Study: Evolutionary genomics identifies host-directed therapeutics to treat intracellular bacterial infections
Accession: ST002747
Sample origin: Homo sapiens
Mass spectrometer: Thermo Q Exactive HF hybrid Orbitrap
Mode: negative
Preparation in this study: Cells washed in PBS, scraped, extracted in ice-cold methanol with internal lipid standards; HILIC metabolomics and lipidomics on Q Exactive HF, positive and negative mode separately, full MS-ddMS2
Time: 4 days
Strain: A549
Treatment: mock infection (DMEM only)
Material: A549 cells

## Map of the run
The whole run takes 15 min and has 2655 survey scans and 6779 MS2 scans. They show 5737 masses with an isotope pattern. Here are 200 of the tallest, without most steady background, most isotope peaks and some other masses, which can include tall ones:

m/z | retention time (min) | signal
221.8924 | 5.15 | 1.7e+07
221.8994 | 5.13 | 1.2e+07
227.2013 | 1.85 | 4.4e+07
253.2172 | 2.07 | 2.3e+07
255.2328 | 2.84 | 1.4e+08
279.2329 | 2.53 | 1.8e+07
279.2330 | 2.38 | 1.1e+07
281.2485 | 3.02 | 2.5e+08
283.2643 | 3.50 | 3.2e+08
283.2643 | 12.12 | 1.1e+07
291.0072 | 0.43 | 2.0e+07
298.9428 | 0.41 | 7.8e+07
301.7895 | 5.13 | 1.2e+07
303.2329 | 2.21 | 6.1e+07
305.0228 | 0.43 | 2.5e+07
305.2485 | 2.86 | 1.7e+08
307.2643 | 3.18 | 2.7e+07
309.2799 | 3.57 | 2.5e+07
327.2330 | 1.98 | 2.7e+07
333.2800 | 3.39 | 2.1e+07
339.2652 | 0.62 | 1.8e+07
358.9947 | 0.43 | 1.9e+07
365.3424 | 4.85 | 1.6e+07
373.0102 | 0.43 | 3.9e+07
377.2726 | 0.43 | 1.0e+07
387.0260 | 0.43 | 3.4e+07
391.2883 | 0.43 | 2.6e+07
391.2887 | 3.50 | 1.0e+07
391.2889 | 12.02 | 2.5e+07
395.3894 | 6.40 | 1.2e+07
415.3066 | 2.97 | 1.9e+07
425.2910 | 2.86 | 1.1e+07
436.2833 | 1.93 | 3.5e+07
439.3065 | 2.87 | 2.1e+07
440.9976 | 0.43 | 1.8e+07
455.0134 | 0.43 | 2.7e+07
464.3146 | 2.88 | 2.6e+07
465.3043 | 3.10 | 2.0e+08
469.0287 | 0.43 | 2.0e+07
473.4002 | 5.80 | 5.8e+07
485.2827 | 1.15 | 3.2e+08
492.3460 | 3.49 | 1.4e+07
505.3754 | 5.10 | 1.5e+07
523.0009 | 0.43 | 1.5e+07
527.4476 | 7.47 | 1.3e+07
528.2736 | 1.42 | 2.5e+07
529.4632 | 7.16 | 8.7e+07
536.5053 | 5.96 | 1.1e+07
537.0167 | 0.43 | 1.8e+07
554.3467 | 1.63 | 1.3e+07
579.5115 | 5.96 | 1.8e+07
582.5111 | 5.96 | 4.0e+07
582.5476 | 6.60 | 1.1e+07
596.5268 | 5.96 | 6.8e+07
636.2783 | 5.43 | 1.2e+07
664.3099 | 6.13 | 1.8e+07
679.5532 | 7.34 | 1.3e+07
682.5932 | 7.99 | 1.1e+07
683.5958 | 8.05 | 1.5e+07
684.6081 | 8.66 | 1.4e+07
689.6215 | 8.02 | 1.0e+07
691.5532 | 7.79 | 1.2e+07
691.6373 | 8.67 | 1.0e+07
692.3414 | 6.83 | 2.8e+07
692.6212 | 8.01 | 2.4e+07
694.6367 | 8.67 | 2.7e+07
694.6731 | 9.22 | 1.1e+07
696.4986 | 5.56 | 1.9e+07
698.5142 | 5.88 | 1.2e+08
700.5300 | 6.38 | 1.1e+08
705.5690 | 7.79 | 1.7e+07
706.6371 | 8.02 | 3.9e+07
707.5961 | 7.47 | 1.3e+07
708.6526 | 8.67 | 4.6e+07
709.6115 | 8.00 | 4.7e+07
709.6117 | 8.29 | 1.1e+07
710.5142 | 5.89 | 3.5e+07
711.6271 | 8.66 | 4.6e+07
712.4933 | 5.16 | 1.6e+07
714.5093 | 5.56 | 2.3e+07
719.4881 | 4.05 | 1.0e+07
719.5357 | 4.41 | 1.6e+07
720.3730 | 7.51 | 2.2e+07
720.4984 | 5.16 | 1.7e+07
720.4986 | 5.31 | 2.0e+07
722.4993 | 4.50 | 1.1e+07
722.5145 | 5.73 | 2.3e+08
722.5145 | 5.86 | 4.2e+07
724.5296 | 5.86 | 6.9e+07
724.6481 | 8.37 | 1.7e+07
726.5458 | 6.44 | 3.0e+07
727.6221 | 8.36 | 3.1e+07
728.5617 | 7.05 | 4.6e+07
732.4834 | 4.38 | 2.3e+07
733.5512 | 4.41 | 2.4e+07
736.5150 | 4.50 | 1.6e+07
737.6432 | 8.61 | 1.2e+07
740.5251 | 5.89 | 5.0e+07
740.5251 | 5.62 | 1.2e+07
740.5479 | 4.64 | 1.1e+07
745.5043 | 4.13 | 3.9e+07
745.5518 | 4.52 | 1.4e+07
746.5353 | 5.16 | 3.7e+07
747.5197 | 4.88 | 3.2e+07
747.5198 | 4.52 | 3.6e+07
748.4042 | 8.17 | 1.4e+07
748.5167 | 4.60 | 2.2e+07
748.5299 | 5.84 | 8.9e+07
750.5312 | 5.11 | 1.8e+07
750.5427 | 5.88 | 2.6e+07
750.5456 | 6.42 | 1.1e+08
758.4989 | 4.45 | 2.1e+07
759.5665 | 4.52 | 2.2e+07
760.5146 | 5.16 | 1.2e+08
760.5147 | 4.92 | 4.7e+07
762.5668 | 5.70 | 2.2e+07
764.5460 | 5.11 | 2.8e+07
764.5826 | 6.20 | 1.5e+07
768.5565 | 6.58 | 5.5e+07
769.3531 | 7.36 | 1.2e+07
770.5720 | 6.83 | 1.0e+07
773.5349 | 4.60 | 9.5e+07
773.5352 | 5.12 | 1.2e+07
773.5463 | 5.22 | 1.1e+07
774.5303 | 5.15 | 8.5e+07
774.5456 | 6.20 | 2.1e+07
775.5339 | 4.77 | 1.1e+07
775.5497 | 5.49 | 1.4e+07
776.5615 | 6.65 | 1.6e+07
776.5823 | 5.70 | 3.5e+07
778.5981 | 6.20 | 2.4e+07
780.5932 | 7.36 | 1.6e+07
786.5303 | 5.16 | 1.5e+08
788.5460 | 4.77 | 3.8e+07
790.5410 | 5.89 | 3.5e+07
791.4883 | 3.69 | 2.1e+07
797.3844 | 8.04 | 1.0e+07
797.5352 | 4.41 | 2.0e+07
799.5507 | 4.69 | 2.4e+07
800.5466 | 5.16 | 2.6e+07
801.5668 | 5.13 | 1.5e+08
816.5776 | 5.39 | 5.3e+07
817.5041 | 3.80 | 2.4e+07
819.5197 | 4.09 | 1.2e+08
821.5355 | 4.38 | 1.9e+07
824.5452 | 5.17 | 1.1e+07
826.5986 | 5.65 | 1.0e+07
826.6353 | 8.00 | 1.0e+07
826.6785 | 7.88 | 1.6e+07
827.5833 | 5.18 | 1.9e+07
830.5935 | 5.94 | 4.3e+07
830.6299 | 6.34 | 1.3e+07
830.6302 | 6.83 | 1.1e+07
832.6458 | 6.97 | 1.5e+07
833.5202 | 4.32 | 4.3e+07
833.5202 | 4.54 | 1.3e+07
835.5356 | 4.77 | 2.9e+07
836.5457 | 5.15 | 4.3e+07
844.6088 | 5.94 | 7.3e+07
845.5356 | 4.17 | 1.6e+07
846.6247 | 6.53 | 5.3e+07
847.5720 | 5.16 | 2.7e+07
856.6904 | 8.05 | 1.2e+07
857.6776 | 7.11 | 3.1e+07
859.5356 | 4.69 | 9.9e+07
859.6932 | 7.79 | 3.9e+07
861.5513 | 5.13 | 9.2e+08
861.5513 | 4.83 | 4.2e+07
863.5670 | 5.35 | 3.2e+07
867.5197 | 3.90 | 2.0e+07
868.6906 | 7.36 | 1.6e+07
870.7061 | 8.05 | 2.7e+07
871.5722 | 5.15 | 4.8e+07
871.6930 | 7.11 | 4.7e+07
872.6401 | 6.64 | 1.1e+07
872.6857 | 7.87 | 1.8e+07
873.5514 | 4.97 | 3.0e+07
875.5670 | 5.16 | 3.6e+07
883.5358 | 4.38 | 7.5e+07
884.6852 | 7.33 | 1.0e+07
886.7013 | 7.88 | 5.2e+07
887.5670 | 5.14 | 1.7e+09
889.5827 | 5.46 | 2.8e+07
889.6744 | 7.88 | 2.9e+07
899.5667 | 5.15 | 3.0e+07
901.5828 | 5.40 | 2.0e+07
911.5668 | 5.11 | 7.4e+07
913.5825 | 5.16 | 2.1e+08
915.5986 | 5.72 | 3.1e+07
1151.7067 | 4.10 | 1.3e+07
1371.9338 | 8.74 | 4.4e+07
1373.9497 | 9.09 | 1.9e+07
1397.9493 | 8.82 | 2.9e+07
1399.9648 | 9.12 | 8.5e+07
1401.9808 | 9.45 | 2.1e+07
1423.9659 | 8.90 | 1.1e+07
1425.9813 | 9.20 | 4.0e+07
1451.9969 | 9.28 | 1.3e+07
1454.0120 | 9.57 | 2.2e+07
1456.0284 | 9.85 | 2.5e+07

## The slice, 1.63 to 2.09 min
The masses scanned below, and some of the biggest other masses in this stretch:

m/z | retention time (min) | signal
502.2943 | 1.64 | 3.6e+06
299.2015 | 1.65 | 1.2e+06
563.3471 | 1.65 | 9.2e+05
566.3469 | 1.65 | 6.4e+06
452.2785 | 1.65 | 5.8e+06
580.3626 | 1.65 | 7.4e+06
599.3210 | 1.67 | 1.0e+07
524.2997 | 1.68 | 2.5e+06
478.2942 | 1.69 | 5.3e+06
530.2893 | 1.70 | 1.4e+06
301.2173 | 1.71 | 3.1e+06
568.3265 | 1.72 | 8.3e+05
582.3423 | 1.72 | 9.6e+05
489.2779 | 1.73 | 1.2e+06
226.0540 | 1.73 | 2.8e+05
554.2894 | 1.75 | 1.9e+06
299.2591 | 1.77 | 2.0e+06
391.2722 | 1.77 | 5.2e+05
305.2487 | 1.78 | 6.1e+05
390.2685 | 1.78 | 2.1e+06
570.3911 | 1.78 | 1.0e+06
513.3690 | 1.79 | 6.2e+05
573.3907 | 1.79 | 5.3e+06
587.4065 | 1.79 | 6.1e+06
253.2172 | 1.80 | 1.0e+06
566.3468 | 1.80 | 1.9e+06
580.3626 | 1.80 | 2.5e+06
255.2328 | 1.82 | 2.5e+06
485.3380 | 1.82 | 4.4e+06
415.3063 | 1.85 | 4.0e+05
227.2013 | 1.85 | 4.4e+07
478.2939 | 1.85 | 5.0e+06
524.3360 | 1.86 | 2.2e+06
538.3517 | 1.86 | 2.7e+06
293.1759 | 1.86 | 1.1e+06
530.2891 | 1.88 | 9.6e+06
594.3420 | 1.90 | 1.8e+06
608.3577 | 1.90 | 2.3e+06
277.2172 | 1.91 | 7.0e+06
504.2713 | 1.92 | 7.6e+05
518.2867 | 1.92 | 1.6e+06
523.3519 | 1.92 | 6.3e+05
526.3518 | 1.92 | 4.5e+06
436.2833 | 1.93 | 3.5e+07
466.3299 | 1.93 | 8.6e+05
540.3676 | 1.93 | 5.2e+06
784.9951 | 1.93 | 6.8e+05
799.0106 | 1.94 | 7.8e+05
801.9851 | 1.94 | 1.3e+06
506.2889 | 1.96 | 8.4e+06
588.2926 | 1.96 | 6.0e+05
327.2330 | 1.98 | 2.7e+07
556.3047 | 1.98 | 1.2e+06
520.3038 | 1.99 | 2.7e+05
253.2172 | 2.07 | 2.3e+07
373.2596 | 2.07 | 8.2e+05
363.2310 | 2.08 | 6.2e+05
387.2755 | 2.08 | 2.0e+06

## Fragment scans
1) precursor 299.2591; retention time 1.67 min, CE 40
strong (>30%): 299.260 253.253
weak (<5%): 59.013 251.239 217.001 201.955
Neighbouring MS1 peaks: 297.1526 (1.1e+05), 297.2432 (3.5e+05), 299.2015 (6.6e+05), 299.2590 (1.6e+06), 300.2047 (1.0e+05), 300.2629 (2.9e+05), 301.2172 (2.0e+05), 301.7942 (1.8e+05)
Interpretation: The ion is C18H35O3-. Estimated probability 0.99.
Peaks:
- 299.260 precursor
- 253.253 C17H33O- (CH2O2 lost)
- 59.013 C2H3O2-

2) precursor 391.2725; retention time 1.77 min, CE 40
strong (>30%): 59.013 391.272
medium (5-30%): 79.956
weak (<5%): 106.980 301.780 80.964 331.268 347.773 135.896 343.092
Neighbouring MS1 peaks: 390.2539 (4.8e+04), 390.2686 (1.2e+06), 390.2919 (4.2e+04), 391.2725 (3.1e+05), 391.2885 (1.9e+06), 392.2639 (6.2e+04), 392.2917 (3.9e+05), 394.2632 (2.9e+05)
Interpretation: The ion is C20H40NO4S-. The selected precursor is its M+1 isotope peak. The spectrum may be mixed.

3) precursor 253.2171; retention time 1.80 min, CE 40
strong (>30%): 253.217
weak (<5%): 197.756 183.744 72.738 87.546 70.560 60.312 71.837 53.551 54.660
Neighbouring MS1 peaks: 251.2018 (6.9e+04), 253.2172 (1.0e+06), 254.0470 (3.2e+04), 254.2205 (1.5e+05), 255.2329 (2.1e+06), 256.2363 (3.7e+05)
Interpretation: Best ion formula, uncertain: C16H29O2-. This scan alone may not settle the call.

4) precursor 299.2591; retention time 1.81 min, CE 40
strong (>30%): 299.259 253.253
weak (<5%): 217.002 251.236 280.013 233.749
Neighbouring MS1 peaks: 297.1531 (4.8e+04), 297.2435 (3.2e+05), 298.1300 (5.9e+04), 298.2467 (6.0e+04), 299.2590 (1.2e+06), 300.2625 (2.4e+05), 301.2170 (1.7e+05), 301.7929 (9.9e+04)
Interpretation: The ion is C18H35O3-. Estimated probability 1.00.
Peaks:
- 299.259 precursor
- 253.253 C17H33O- (CH2O2 lost)

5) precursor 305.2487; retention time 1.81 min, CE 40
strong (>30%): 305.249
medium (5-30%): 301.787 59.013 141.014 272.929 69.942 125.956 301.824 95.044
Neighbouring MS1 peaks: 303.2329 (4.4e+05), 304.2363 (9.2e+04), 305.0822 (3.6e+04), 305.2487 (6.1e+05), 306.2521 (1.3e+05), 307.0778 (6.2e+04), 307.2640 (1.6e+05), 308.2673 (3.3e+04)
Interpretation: Best ion formula, uncertain: C20H33O2-. This scan alone may not settle the call.

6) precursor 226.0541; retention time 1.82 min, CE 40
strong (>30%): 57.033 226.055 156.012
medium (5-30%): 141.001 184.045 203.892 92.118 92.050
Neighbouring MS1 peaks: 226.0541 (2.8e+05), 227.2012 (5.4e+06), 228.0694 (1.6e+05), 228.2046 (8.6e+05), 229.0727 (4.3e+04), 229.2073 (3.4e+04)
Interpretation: The ion is C10H12NO3S-.

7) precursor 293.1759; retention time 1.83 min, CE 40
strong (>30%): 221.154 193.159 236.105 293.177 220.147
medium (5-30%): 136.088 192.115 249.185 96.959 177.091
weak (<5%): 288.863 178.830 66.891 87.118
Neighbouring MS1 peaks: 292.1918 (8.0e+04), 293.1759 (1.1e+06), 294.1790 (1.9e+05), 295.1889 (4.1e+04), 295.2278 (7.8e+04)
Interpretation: Formula only (level 4): ion C17H25O4-; adduct uncertain.
Peaks:
- 293.177 precursor
- 249.185 C16H25O2- (CO2 lost)
- 236.105 C13H16O4-•
- 221.154 C14H21O2- (C3H4O2 lost)
- 220.147 C14H20O2-•
- 193.159 C13H21O- (C4H4O3 lost)
- 192.115 C12H16O2-•
- 177.091 C11H13O2- (C6H12O2 lost)
- 136.088 C9H12O-•

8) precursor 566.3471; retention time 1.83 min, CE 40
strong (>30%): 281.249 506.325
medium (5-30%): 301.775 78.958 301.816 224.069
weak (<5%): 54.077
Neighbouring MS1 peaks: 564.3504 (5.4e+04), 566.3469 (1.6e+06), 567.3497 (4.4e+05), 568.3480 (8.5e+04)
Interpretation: [M+HCOO]- of LPC 18:1, C26H52NO7P (rule-based lipid annotation). Double-bond position and branching are not determined.
Peaks:
- 506.325 C25H49NO7P- (C2H4O2 lost)
- 281.249 C18H33O2-
- 224.069 C7H15NO5P-
- 78.958 O3P-

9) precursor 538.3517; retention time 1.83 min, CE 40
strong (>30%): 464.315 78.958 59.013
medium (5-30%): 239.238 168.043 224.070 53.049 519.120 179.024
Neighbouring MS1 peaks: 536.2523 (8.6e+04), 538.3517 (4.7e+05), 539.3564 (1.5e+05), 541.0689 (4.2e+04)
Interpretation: A weak lead: LPC O-16:1, C24H50NO6P, [M+CH3COO]-. Estimated probability 0.58.
Peaks:
- 464.315 C23H47NO6P- (C3H6O2 lost)
- 239.238 C16H31O-
- 224.070 C7H15NO5P-
- 168.043 C4H11NO4P-

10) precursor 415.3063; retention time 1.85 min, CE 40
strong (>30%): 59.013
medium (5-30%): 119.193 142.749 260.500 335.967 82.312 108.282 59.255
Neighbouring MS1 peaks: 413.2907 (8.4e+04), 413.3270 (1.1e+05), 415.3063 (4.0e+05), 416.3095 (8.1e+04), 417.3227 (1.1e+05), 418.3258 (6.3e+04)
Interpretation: Best ion formula, uncertain: C23H43O6-. This scan alone may not settle the call. Some main peaks are unassigned, so the spectrum may be mixed.

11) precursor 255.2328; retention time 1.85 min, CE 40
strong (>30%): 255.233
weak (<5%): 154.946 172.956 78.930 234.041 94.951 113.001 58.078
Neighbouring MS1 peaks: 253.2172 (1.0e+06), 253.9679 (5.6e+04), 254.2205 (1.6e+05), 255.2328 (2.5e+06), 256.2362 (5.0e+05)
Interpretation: Best ion formula, uncertain: C16H31O2-. This scan alone may not settle the call.

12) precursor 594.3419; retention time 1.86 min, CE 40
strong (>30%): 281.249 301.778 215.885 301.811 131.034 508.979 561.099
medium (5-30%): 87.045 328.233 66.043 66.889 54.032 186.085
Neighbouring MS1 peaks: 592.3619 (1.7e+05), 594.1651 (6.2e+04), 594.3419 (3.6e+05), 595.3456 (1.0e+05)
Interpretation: Best ion formula, uncertain: C28H53NO10P-. Some main peaks are unassigned, so the spectrum may be mixed.

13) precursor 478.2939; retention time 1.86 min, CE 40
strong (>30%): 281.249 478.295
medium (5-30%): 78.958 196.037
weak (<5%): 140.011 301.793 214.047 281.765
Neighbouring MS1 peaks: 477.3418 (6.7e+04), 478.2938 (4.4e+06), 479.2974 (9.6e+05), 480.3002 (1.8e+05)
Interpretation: lysophosphatidylethanolamine; LPE 18:1; C23H46NO7P; [M-H]-. The chain is known only by its carbons and double bonds.
Peaks:
- 478.295 precursor
- 281.249 C18H33O2- (C5H12NO5P lost)
- 196.037 C5H11NO5P-
- 78.958 O3P-

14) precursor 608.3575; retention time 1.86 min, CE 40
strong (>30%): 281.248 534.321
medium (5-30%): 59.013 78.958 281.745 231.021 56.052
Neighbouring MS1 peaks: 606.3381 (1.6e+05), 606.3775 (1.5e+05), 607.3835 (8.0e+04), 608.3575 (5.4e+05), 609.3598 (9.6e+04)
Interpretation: The ion is C29H55NO10P-. Estimated probability 0.92.
Peaks:
- 534.321 C26H49NO8P- (C3H6O2 lost)
- 281.248 C18H33O2-
- 231.021 C12H8O3P-

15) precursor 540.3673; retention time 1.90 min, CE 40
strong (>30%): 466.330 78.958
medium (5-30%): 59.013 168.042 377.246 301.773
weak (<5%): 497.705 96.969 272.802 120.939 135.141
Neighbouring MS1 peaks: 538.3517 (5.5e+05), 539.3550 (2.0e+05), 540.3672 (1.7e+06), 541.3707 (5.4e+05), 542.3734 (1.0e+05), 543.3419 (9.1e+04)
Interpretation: A weak lead: PC O-16:0, C24H52NO6P, [M+CH3COO]-. Estimated probability 0.61.
Peaks:
- 466.330 C23H49NO6P- (C3H6O2 lost)
- 377.246 C19H38O5P- (C7H17NO3 lost)
- 168.042 C4H11NO4P-

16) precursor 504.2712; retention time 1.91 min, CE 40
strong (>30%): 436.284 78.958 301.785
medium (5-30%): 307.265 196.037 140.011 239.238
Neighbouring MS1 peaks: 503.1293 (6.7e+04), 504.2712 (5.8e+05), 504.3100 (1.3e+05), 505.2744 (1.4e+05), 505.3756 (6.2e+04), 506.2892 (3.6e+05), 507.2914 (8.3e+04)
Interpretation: Best ion formula, uncertain: C22H44NNaO8P-. This ion alone may not settle the call. Estimated probability 0.52.
Peaks:
- 436.284 C21H43NO6P- (CHNaO2 lost)
- 307.265 C20H35O2-
- 239.238 C16H31O-

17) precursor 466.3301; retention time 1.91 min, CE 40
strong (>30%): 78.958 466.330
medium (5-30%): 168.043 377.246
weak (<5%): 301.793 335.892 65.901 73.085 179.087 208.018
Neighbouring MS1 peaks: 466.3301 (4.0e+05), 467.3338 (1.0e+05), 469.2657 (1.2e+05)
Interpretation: Comes out with scan 15, which has this ion among its fragments, so it may be a piece formed before the scan. Without that clue: Likely formula C23H50NO6P ([M-H]-, ion C23H49NO6P-).

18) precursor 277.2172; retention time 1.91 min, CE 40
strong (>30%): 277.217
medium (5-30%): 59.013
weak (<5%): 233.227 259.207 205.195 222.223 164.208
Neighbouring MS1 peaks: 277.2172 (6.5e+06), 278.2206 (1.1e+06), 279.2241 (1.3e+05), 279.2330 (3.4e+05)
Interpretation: The ion is C18H29O2-. This scan alone may not settle the call.

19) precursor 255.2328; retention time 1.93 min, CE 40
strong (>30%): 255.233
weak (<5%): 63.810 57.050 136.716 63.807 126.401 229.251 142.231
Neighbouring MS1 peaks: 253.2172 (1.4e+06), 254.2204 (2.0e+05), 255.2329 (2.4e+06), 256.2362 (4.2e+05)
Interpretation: Best ion formula, uncertain: C16H31O2-. This scan alone may not settle the call.

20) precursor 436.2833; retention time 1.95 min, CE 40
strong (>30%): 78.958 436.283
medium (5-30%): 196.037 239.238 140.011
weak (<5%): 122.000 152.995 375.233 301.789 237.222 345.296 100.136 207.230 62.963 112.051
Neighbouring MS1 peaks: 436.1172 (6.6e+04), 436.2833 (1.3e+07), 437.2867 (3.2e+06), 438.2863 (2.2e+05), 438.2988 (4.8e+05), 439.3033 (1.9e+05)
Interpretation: The ion is C21H43NO6P-. This scan alone may not settle the call.

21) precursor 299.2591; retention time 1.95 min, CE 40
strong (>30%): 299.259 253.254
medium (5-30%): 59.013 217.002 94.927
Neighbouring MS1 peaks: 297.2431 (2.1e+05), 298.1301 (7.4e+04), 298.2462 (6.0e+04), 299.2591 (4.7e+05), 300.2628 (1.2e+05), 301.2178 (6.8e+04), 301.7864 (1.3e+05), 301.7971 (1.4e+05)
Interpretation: The ion is C18H35O3-. Estimated probability 0.92.
Peaks:
- 299.259 precursor
- 253.254 C17H33O- (CH2O2 lost)

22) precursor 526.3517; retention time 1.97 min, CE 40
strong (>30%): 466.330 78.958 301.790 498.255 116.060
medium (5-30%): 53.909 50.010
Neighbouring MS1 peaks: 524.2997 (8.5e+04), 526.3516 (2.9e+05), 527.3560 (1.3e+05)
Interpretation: Appears at about the same time as scan 15, and together they fit one molecule, C24H52NO6P, as [M+CH3COO]- there and [M+HCOO]- here. A weak lead: LPC O-16:0, C24H52NO6P, [M+HCOO]-. This scan alone may not settle the call. Estimated probability 0.52.
Peaks:
- 466.330 C23H49NO6P- (C2H4O2 lost)
- 78.958 O3P-

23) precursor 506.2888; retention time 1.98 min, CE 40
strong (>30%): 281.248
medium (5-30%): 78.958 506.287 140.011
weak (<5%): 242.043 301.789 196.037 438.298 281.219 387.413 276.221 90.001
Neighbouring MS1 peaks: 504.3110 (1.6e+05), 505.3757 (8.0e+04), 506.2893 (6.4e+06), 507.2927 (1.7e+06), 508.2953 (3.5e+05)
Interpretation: Likely formula C24H46NO8P ([M-H]-, ion C24H45NO8P-). Estimated probability 0.98.
Chance of each structure for C24H46NO8P [M-H]-:
- CCCCCCCCC=CCCCCCCCC(=O)OCC(COP(=O)(O)OCCN)OC=O (in silico) 15%
- CCCCCCCCC=CCCCCCCCC(=O)OC(COC=O)COP(=O)(O)OCCN (in silico) 8%
- none of these 77%
Peaks:
- 506.287 precursor
- 281.248 C18H33O2-
- 242.043 C6H13NO7P-
- 140.011 C2H7NO4P-

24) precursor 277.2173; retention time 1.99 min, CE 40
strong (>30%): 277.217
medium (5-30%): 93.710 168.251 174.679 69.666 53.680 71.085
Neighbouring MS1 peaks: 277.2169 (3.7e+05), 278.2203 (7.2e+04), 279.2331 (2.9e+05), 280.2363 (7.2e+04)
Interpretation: Best ion formula, uncertain: C18H29O2-. This scan alone may not settle the call.

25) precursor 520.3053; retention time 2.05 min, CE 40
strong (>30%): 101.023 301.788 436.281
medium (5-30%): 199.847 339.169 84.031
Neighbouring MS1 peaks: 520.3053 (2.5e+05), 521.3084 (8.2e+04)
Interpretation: [M-H]- of C28H39N7O3; best candidate, uncertain: CCC1C(=O)N(C)c2cnc(Nc3ccc(C(=O)NC4CCN(C)CC4)cc3OC)nc2N1C1CCCC1. Estimated probability 0.56.
Chance of each structure for C28H39N7O3 [M-H]-:
- CCC1C(=O)N(C)c2cnc(Nc3ccc(C(=O)NC4CCN(C)CC4)cc3OC)nc2N1C1CCCC1 56%
- none of these 44%
Peaks:
- 339.169 C18H21N5O2-•

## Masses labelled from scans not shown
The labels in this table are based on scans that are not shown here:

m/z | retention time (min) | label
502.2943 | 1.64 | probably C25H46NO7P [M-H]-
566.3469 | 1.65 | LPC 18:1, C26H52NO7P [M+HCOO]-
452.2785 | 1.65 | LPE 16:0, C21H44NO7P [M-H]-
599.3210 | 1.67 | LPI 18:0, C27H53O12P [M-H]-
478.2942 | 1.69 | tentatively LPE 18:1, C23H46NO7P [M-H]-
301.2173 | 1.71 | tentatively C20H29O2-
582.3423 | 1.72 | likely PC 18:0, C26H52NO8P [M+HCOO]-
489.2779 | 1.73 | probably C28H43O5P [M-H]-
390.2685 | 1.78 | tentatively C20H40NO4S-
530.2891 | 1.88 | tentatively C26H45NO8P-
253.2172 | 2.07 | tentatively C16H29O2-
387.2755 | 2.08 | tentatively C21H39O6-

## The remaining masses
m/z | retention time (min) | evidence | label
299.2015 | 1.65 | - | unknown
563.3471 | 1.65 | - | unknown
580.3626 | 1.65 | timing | probably [M+CH3COO]- of the molecule that gives 566.3469 (LPC 18:1)
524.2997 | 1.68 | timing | probably [M+HCOO]- of the molecule that gives 478.2942 (tentatively LPE 18:1)
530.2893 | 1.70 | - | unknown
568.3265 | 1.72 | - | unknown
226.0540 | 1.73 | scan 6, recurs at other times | probably C10H12NO3S- (perhaps background, or a peak's tail)
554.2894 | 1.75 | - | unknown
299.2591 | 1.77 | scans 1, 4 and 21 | C18H35O3-
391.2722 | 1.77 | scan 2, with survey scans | probably an isotope peak of 390.2685
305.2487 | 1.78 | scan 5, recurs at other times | tentatively C20H33O2- (perhaps background, or a peak's tail)
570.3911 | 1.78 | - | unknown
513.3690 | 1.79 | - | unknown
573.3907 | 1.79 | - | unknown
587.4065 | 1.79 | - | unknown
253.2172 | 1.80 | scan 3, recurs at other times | tentatively C16H29O2- (perhaps background, or a peak's tail)
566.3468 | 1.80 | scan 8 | LPC 18:1, C26H52NO7P [M+HCOO]-
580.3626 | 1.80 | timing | probably [M+CH3COO]- of the molecule that gives 566.3468 (LPC 18:1)
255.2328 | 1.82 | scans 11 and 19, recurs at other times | tentatively C16H31O2- (perhaps background, or a peak's tail)
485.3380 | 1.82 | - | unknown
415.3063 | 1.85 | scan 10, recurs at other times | tentatively C23H43O6- (the spectrum may be mixed) (perhaps background, or a peak's tail)
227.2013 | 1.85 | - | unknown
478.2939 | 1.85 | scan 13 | LPE 18:1, C23H46NO7P [M-H]-
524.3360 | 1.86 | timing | probably [M+HCOO]- of the molecule that gives 538.3517 (tentatively LPC O-16:1)
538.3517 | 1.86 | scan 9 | tentatively LPC O-16:1, C24H50NO6P [M+CH3COO]-
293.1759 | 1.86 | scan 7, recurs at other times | C17H25O4- (perhaps background, or a peak's tail)
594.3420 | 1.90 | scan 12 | tentatively C28H53NO10P- (the spectrum may be mixed)
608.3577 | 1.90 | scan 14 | C29H55NO10P-
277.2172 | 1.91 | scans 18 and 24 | probably C18H29O2-
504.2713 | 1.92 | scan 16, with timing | probably [M-H+HCOONa]- of the molecule that gives 436.2833 (C21H44NO6P)
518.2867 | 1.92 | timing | probably [M-H+CH3COONa]- of the molecule that gives 436.2833 (C21H44NO6P)
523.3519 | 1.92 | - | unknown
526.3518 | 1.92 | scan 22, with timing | probably [M+HCOO]- of the molecule that gives 540.3676 (tentatively PC O-16:0)
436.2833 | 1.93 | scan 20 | probably C21H43NO6P-, which with 504.2713 and 518.2867 fits [M-H]- of C21H44NO6P
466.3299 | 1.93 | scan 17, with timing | C23H49NO6P-, probably an in-source fragment of the molecule that gives 540.3676 (tentatively PC O-16:0)
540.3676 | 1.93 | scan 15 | tentatively PC O-16:0, C24H52NO6P [M+CH3COO]-
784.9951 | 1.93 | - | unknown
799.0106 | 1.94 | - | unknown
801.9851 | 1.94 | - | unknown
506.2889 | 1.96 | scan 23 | probably C24H46NO8P [M-H]-
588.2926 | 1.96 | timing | probably [M-H+HCOONa]- of the molecule that gives 520.3038 (C28H39N7O3)
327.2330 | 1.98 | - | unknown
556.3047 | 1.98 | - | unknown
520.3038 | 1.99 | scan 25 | tentatively CCC1C(=O)N(C)c2cnc(Nc3ccc(C(=O)NC4CCN(C)CC4)cc3OC)nc2N1C1CCCC1, C28H39N7O3 [M-H]-
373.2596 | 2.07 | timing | probably [M+HCOO]- of the molecule that gives 387.2755 (tentatively C19H36O4)
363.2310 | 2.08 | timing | probably [M+Cl]- of the molecule that gives 387.2755 (tentatively C19H36O4)

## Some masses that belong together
- At 1.65 min, 2 masses probably come from one molecule, LPC 18:1 (C26H52NO7P): 566.3469 [M+HCOO]- and 580.3626 [M+CH3COO]-.
- At 1.69 min, 2 masses probably come from one molecule, tentatively LPE 18:1 (C23H46NO7P): 478.2942 [M-H]- and 524.2997 [M+HCOO]-.
- At 1.80 min, 2 masses probably come from one molecule, LPC 18:1 (C26H52NO7P): 566.3468 [M+HCOO]- and 580.3626 [M+CH3COO]-.
- At 1.86 min, 2 masses probably come from one molecule, tentatively LPC O-16:1 (C24H50NO6P): 538.3517 [M+CH3COO]- and 524.3360 [M+HCOO]-.
- At 1.93 min, 3 masses probably come from one molecule, tentatively PC O-16:0 (C24H52NO6P): 540.3676 [M+CH3COO]-, 526.3518 [M+HCOO]- and 466.3299 fragment.
- At 1.93 min, 3 masses probably come from one molecule, C21H44NO6P: 436.2833 [M-H]-, 504.2713 [M-H+HCOONa]- and 518.2867 [M-H+CH3COONa]-.
- At 1.99 min, 2 masses probably come from one molecule, tentatively CCC1C(=O)N(C)c2cnc(Nc3ccc(C(=O)NC4CCN(C)CC4)cc3OC)nc2N1C1CCCC1 (C28H39N7O3): 520.3038 [M-H]- and 588.2926 [M-H+HCOONa]-.
- At 2.08 min, 3 masses probably come from one molecule, C19H36O4: 387.2755 [M+CH3COO]-, 373.2596 [M+HCOO]- and 363.2310 [M+Cl]-.